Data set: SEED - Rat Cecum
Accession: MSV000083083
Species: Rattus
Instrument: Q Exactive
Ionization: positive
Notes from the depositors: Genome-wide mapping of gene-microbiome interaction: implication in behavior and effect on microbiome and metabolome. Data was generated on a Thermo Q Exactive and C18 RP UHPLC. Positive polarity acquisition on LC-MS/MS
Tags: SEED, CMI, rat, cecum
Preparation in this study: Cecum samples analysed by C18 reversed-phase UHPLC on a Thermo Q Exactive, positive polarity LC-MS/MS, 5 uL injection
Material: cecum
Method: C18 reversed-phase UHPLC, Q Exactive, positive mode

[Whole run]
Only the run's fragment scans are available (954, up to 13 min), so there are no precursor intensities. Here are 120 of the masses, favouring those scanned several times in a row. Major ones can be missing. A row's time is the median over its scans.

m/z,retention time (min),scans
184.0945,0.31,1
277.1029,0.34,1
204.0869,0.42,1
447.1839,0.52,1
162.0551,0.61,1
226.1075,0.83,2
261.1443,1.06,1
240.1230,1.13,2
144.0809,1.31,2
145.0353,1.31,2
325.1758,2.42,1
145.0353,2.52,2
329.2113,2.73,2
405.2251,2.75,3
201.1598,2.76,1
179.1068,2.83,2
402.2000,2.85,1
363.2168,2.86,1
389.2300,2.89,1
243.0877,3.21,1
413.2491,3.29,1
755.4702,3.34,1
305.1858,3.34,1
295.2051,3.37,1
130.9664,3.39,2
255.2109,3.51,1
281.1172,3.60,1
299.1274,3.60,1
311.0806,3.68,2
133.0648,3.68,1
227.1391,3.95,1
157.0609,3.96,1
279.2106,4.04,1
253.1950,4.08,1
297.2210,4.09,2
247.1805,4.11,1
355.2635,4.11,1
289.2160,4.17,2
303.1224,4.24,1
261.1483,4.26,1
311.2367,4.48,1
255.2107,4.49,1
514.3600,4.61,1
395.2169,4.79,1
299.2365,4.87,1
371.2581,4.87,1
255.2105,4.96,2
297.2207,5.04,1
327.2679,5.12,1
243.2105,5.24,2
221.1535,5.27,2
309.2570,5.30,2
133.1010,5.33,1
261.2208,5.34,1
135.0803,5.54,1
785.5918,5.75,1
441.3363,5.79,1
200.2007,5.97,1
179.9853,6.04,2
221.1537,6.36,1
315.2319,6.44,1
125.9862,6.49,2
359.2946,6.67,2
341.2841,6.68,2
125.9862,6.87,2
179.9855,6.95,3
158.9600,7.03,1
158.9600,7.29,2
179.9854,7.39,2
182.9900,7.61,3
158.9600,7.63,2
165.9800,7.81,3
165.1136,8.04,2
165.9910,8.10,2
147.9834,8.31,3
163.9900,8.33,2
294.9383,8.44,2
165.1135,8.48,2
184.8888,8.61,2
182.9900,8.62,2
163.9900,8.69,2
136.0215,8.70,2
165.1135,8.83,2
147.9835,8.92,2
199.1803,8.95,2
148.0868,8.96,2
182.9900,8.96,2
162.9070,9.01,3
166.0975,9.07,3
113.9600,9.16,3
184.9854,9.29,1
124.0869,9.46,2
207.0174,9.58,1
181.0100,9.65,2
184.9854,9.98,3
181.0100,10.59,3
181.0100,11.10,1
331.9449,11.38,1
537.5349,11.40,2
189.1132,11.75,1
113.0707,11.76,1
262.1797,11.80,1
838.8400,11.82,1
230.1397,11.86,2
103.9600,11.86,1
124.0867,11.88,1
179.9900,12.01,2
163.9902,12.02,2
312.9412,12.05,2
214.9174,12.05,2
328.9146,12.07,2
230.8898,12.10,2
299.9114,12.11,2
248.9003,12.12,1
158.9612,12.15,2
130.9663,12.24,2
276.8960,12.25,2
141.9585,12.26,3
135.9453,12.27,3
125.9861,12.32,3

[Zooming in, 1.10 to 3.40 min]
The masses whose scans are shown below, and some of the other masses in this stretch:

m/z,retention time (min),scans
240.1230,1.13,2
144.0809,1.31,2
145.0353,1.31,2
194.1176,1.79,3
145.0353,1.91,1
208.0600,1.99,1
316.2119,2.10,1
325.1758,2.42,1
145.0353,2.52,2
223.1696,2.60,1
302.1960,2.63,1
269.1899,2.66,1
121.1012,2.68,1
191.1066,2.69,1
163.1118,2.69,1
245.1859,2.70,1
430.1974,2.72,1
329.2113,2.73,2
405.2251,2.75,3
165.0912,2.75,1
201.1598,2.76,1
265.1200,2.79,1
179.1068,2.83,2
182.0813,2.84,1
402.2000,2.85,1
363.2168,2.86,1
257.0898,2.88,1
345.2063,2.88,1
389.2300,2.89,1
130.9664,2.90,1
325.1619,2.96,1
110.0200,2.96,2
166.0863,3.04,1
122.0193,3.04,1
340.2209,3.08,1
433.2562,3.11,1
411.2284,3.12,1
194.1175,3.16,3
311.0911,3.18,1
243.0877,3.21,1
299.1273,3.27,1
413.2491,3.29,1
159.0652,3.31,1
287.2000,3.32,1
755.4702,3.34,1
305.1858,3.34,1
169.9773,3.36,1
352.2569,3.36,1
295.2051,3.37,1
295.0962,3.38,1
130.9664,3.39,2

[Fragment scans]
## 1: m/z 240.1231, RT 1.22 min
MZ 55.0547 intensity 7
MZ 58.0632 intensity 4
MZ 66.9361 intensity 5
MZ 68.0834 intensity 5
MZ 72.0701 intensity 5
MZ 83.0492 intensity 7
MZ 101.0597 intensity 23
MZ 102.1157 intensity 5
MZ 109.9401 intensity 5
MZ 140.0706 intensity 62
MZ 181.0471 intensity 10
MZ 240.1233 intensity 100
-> The ion is C12H18NO4+.
Possible structures for C12H17NO4 [M+H]+ (probability): CCc1c(O)c(=O)ccn1CCCCC(=O)O (in silico) (0.17); something else (0.83)
Annotated peaks: 240.1233 C12H18NO4+ precursor; 140.0706 C7H10NO2+; 101.0597 C5H9O2+; 83.0492 C5H7O+; 55.0547 C4H7+

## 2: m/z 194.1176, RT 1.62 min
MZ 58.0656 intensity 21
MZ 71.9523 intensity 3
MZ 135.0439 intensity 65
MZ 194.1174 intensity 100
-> Ion C11H16NO2+, likely [M+H]+ of C11H15NO2; structure open.
Possible structures for C11H15NO2 [M+H]+ (probability): 1,3-Benzodioxolylbutanamine, CCC(N)Cc1ccc2c(c1)OCO2 (0.12); 3-[[ethyl(methyl)amino]methyl]benzoic acid, CCN(C)Cc1cccc(C(=O)O)c1 (0.04); CNC(C)Cc1cccc(C(=O)O)c1 (in silico) (0.03); something else (0.81)
Annotated peaks: 194.1174 C11H16NO2+ precursor; 135.0439 C8H7O2+ (C3H9N lost); 58.0656 C3H8N+

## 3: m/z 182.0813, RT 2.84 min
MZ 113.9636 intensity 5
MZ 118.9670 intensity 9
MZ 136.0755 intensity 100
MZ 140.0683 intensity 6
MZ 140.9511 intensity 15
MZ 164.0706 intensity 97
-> Ion C9H12NO3+, likely [M+H]+ of C9H11NO3; structure open.
Possible structures for C9H11NO3 [M+H]+ (probability): Tyrosine, NC(Cc1ccc(O)cc1)C(=O)O (0.13); something else (0.87)
Annotated peaks: 164.0706 C9H10NO2+ (H2O lost); 136.0755 C8H10NO+ (CH2O2 lost)

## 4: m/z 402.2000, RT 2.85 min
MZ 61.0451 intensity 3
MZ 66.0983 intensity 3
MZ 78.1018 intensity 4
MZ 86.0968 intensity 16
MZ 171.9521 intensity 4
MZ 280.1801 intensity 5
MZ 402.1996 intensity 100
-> [M+Na]+ of C19H29N3O5; a weak lead is Thr-Ile-Phe, CCC(C)C(NC(=O)C(N)C(C)O)C(=O)NC(Cc1ccccc1)C(=O)O or something close to it. Class: Polypeptides. This ion alone may not settle the call.
Annotated peaks: 402.1996 C19H29N3NaO5+ precursor; 280.1801 C18H22N3+; 86.0968 C5H12N+

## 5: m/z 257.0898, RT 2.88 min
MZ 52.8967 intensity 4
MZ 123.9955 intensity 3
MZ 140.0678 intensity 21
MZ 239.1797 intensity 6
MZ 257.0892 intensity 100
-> Best ion formula, uncertain: C12H14N2NaO3+.

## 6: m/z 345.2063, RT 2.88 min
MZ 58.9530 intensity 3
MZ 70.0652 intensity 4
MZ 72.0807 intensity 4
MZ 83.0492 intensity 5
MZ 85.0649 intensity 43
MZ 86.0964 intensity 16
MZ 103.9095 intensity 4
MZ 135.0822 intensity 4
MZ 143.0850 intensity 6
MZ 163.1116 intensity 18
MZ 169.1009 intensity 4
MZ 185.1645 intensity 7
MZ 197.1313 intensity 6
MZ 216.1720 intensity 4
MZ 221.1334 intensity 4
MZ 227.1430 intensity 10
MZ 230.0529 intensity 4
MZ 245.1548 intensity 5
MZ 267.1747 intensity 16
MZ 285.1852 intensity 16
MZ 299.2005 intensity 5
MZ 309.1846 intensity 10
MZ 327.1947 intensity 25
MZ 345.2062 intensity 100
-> Mass differences fit 2 H2O to 309.1846, CH2O2 to 299.2005, C2H4O2 to 285.1852. By mass alone: 169.1009 C13H13+, 163.1116 C11H15O+, 143.0850 C11H11+, 86.0964 C5H12N+, 85.0649 C5H9O+, 83.0492 C5H7O+, 72.0807 C4H10N+, 70.0652 C4H8N+. Possible markers: 86.0964 (leucine or isoleucine immonium).

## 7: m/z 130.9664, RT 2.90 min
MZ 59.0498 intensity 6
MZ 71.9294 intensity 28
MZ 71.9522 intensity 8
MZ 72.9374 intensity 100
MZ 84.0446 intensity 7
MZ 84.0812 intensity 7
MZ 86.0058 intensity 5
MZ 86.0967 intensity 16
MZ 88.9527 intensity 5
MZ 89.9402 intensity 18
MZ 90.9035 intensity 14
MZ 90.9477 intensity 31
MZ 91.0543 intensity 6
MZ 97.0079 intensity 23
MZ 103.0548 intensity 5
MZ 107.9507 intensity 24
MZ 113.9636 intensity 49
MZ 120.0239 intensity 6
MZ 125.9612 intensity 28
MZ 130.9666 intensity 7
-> Likely inorganic or metal-containing ion.

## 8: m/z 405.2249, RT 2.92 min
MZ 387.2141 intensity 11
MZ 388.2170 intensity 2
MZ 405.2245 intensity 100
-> Ion C21H34NaO6+, likely [M+Na]+ of C21H34O6; structure open. A better scan would help confirm this.
Possible structures for C21H34O6 [M+Na]+ (probability): Sarcostin, CC(O)C1(O)CCC2(O)C3(O)CC=C4CC(O)CCC4(C)C3CC(O)C12C (0.14); CC(O)C1(O)CCC2(O)C3CC=C4CC(O)CCC4(C)C3C(O)C2(O)C1C (0.03); something else (0.83)
Annotated peaks: 405.2245 C21H34NaO6+ precursor; 387.2141 C21H32NaO5+ (H2O lost)

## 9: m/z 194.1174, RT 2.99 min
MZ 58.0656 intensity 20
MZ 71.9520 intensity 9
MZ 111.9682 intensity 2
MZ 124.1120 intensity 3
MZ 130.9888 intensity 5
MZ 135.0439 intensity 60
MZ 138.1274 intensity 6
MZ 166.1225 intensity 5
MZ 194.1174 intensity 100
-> Tentatively (4-carboxyphenyl)methyl-trimethylazanium, C[N+](C)(C)Cc1ccc(C(=O)O)cc1 (C11H16NO2, [M]+).
Possible structures for C11H16NO2 [M]+ (probability): (4-carboxyphenyl)methyl-trimethylazanium, C[N+](C)(C)Cc1ccc(C(=O)O)cc1 (0.56); (3-carboxyphenyl)methyl-trimethylazanium, C[N+](C)(C)Cc1cccc(C(=O)O)c1 (0.06); something else (0.38)
Annotated peaks: 194.1174 C11H16NO2+ precursor; 166.1225 C10H16NO+ (CO lost); 138.1274 C9H16N+ (C2O2 lost); 135.0439 C8H7O2+ (C3H9N lost); 124.1120 C8H14N+ (C3H2O2 lost); 58.0656 C3H8N+

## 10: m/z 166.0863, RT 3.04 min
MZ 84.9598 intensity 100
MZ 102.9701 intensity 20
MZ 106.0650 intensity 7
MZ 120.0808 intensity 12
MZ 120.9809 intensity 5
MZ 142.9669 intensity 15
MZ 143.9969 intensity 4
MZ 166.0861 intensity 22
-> The ion is C9H12NO2+. Much of the strong signal is not assigned to this ion.

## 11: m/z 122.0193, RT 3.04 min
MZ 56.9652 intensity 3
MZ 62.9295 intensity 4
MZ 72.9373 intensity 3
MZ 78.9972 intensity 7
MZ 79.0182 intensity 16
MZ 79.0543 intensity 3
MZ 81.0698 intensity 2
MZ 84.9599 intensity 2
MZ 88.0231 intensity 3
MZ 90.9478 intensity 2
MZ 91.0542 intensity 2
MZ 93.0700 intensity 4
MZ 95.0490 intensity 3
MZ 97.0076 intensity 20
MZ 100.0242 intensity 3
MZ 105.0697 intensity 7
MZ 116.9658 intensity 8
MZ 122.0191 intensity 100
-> No annotation.

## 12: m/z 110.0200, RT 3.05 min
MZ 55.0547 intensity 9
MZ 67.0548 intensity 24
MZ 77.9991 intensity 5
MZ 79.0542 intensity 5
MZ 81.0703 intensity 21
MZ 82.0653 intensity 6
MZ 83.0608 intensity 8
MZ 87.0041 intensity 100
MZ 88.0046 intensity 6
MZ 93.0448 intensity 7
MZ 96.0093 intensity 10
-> Likely inorganic or metal-containing ion. A better scan would help confirm this.

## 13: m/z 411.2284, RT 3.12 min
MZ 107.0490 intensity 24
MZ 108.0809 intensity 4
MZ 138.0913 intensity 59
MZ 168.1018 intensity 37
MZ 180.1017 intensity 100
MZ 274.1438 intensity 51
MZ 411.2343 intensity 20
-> Ion C24H31N2O4+, likely [M+H]+ of C24H30N2O4; structure open.
Annotated peaks: 274.1438 C16H20NO3+; 180.1017 C10H14NO2+; 168.1018 C9H14NO2+; 138.0913 C8H12NO+; 108.0809 C7H10N+; 107.0490 C7H7O+

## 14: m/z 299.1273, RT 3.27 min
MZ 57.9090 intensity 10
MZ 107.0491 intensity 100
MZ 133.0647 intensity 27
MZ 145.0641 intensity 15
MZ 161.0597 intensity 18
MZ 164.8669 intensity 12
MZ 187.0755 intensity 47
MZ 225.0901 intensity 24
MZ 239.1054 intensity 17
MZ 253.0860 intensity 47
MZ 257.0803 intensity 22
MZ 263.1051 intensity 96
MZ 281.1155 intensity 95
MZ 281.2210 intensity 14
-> [M+H]+ of C18H18O4; probably Enterolactone, O=C1OCC(Cc2cccc(O)c2)C1Cc1cccc(O)c1 or a near isomer. Class: Furanoid lignans.
Possible structures for C18H18O4 [M+H]+ (probability): Enterolactone, O=C1OCC(Cc2cccc(O)c2)C1Cc1cccc(O)c1 (0.46); 4,5-bis[(3-hydroxyphenyl)methyl]oxolan-3-one, O=C1COC(Cc2cccc(O)c2)C1Cc1cccc(O)c1 (0.04); something else (0.50)
Annotated peaks: 257.0803 C15H13O4+ (C3H6 lost); 253.0860 C16H13O3+ (C2H6O lost); 225.0901 C15H13O2+ (C3H6O2 lost); 187.0755 C12H11O2+; 161.0597 C10H9O2+; 145.0641 C10H9O+; 133.0647 C9H9O+; 107.0491 C7H7O+

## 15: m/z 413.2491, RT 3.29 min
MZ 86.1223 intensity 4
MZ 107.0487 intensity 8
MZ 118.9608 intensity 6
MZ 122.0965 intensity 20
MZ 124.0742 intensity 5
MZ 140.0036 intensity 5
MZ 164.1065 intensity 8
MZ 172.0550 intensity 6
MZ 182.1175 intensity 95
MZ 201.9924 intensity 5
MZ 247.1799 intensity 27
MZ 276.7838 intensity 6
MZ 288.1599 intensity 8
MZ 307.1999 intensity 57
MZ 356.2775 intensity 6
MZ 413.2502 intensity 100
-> By mass alone: 122.0965 C8H12N+. Tentative formulas, best first: C17H37N2O9+, score 0.09.

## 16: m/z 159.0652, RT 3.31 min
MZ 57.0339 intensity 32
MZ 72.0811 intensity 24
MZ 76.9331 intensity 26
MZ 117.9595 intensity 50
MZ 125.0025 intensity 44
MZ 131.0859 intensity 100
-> Best ion formula, uncertain: C7H11O4+. A better scan would help confirm this.

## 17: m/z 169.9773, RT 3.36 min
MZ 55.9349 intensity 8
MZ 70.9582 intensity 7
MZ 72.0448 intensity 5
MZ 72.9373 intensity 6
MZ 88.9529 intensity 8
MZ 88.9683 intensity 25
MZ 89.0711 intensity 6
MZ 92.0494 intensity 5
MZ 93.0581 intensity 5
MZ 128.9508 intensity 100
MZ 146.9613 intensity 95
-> Likely inorganic or metal-containing ion.

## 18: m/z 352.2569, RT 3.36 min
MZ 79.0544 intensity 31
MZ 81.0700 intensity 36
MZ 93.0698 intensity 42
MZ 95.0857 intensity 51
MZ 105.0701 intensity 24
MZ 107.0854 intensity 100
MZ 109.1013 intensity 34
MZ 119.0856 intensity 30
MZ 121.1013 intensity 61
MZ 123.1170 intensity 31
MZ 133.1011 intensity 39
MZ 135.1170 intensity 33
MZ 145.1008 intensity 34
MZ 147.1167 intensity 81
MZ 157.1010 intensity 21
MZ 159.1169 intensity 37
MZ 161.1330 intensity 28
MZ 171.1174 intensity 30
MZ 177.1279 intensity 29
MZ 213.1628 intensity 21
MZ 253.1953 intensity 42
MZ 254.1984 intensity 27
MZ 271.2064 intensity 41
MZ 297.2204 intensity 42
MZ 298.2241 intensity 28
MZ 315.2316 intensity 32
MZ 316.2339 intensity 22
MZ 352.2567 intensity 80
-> By mass alone: 147.1167 C11H15+, 145.1008 C11H13+, 135.1170 C10H15+, 133.1011 C10H13+, 123.1170 C9H15+, 121.1013 C9H13+, 119.0856 C9H11+, 109.1013 C8H13+, 107.0854 C8H11+, 105.0701 C8H9+, 95.0857 C7H11+, 93.0698 C7H9+, 81.0700 C6H9+, 79.0544 C6H7+.

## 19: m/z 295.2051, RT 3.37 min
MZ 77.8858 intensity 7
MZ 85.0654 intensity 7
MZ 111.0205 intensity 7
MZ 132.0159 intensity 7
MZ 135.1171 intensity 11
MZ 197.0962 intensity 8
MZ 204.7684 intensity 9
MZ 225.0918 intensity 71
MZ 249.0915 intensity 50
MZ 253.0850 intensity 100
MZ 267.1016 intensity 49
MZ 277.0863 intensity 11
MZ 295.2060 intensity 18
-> The ion is C21H27O+. A better scan would help confirm this.

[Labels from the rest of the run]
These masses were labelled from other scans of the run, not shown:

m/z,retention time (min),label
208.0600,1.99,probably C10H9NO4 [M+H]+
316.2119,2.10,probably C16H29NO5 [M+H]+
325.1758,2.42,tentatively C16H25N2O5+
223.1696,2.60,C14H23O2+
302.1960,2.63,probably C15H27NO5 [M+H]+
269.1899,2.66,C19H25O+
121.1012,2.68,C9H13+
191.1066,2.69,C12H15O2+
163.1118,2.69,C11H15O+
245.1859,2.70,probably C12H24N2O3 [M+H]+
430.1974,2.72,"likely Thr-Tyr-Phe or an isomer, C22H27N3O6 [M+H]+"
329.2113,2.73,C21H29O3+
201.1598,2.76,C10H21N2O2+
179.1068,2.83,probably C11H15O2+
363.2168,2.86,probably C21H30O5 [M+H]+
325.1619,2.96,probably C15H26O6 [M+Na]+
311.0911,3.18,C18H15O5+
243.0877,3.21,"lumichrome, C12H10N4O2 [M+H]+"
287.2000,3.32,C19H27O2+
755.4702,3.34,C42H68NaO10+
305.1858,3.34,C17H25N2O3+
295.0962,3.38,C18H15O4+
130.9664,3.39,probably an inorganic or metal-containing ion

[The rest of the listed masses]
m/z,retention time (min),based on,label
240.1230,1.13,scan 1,C12H18NO4+
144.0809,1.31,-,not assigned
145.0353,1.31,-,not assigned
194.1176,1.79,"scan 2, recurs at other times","probably C11H15NO2 [M+H]+ (perhaps background, or a peak's tail)"
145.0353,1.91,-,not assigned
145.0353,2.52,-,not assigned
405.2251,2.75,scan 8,probably C21H34O6 [M+Na]+
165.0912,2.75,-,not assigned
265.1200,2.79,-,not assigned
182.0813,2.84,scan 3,probably C9H11NO3 [M+H]+
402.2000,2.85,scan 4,"tentatively Thr-Ile-Phe or an isomer, C19H29N3O5 [M+Na]+"
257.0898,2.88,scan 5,tentatively C12H14N2NaO3+
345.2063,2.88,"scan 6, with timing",probably [M+H-H2O]+ of the molecule that gives 363.2168 (C21H30O5)
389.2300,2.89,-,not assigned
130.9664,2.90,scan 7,probably an inorganic or metal-containing ion
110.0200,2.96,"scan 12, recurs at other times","probably an inorganic or metal-containing ion (perhaps background, or a peak's tail)"
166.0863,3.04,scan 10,probably C9H12NO2+ (the spectrum may be mixed)
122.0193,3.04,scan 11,not assigned
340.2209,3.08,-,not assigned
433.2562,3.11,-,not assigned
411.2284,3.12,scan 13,probably C24H30N2O4 [M+H]+
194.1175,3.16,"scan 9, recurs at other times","tentatively (4-carboxyphenyl)methyl-trimethylazanium, C11H16NO2 [M]+, usually a lab contaminant (perhaps background, or a peak's tail)"
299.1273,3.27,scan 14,"likely Enterolactone or an isomer, C18H18O4 [M+H]+"
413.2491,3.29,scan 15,not assigned
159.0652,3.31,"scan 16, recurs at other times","tentatively C7H11O4+ (perhaps background, or a peak's tail)"
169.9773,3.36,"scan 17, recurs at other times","probably an inorganic or metal-containing ion (perhaps background, or a peak's tail)"
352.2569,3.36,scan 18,not assigned
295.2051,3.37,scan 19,probably C21H27O+

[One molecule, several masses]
- At 2.86 min, 2 masses probably come from one molecule, C21H30O5: 363.2168 [M+H]+ and 345.2063 [M+H-H2O]+.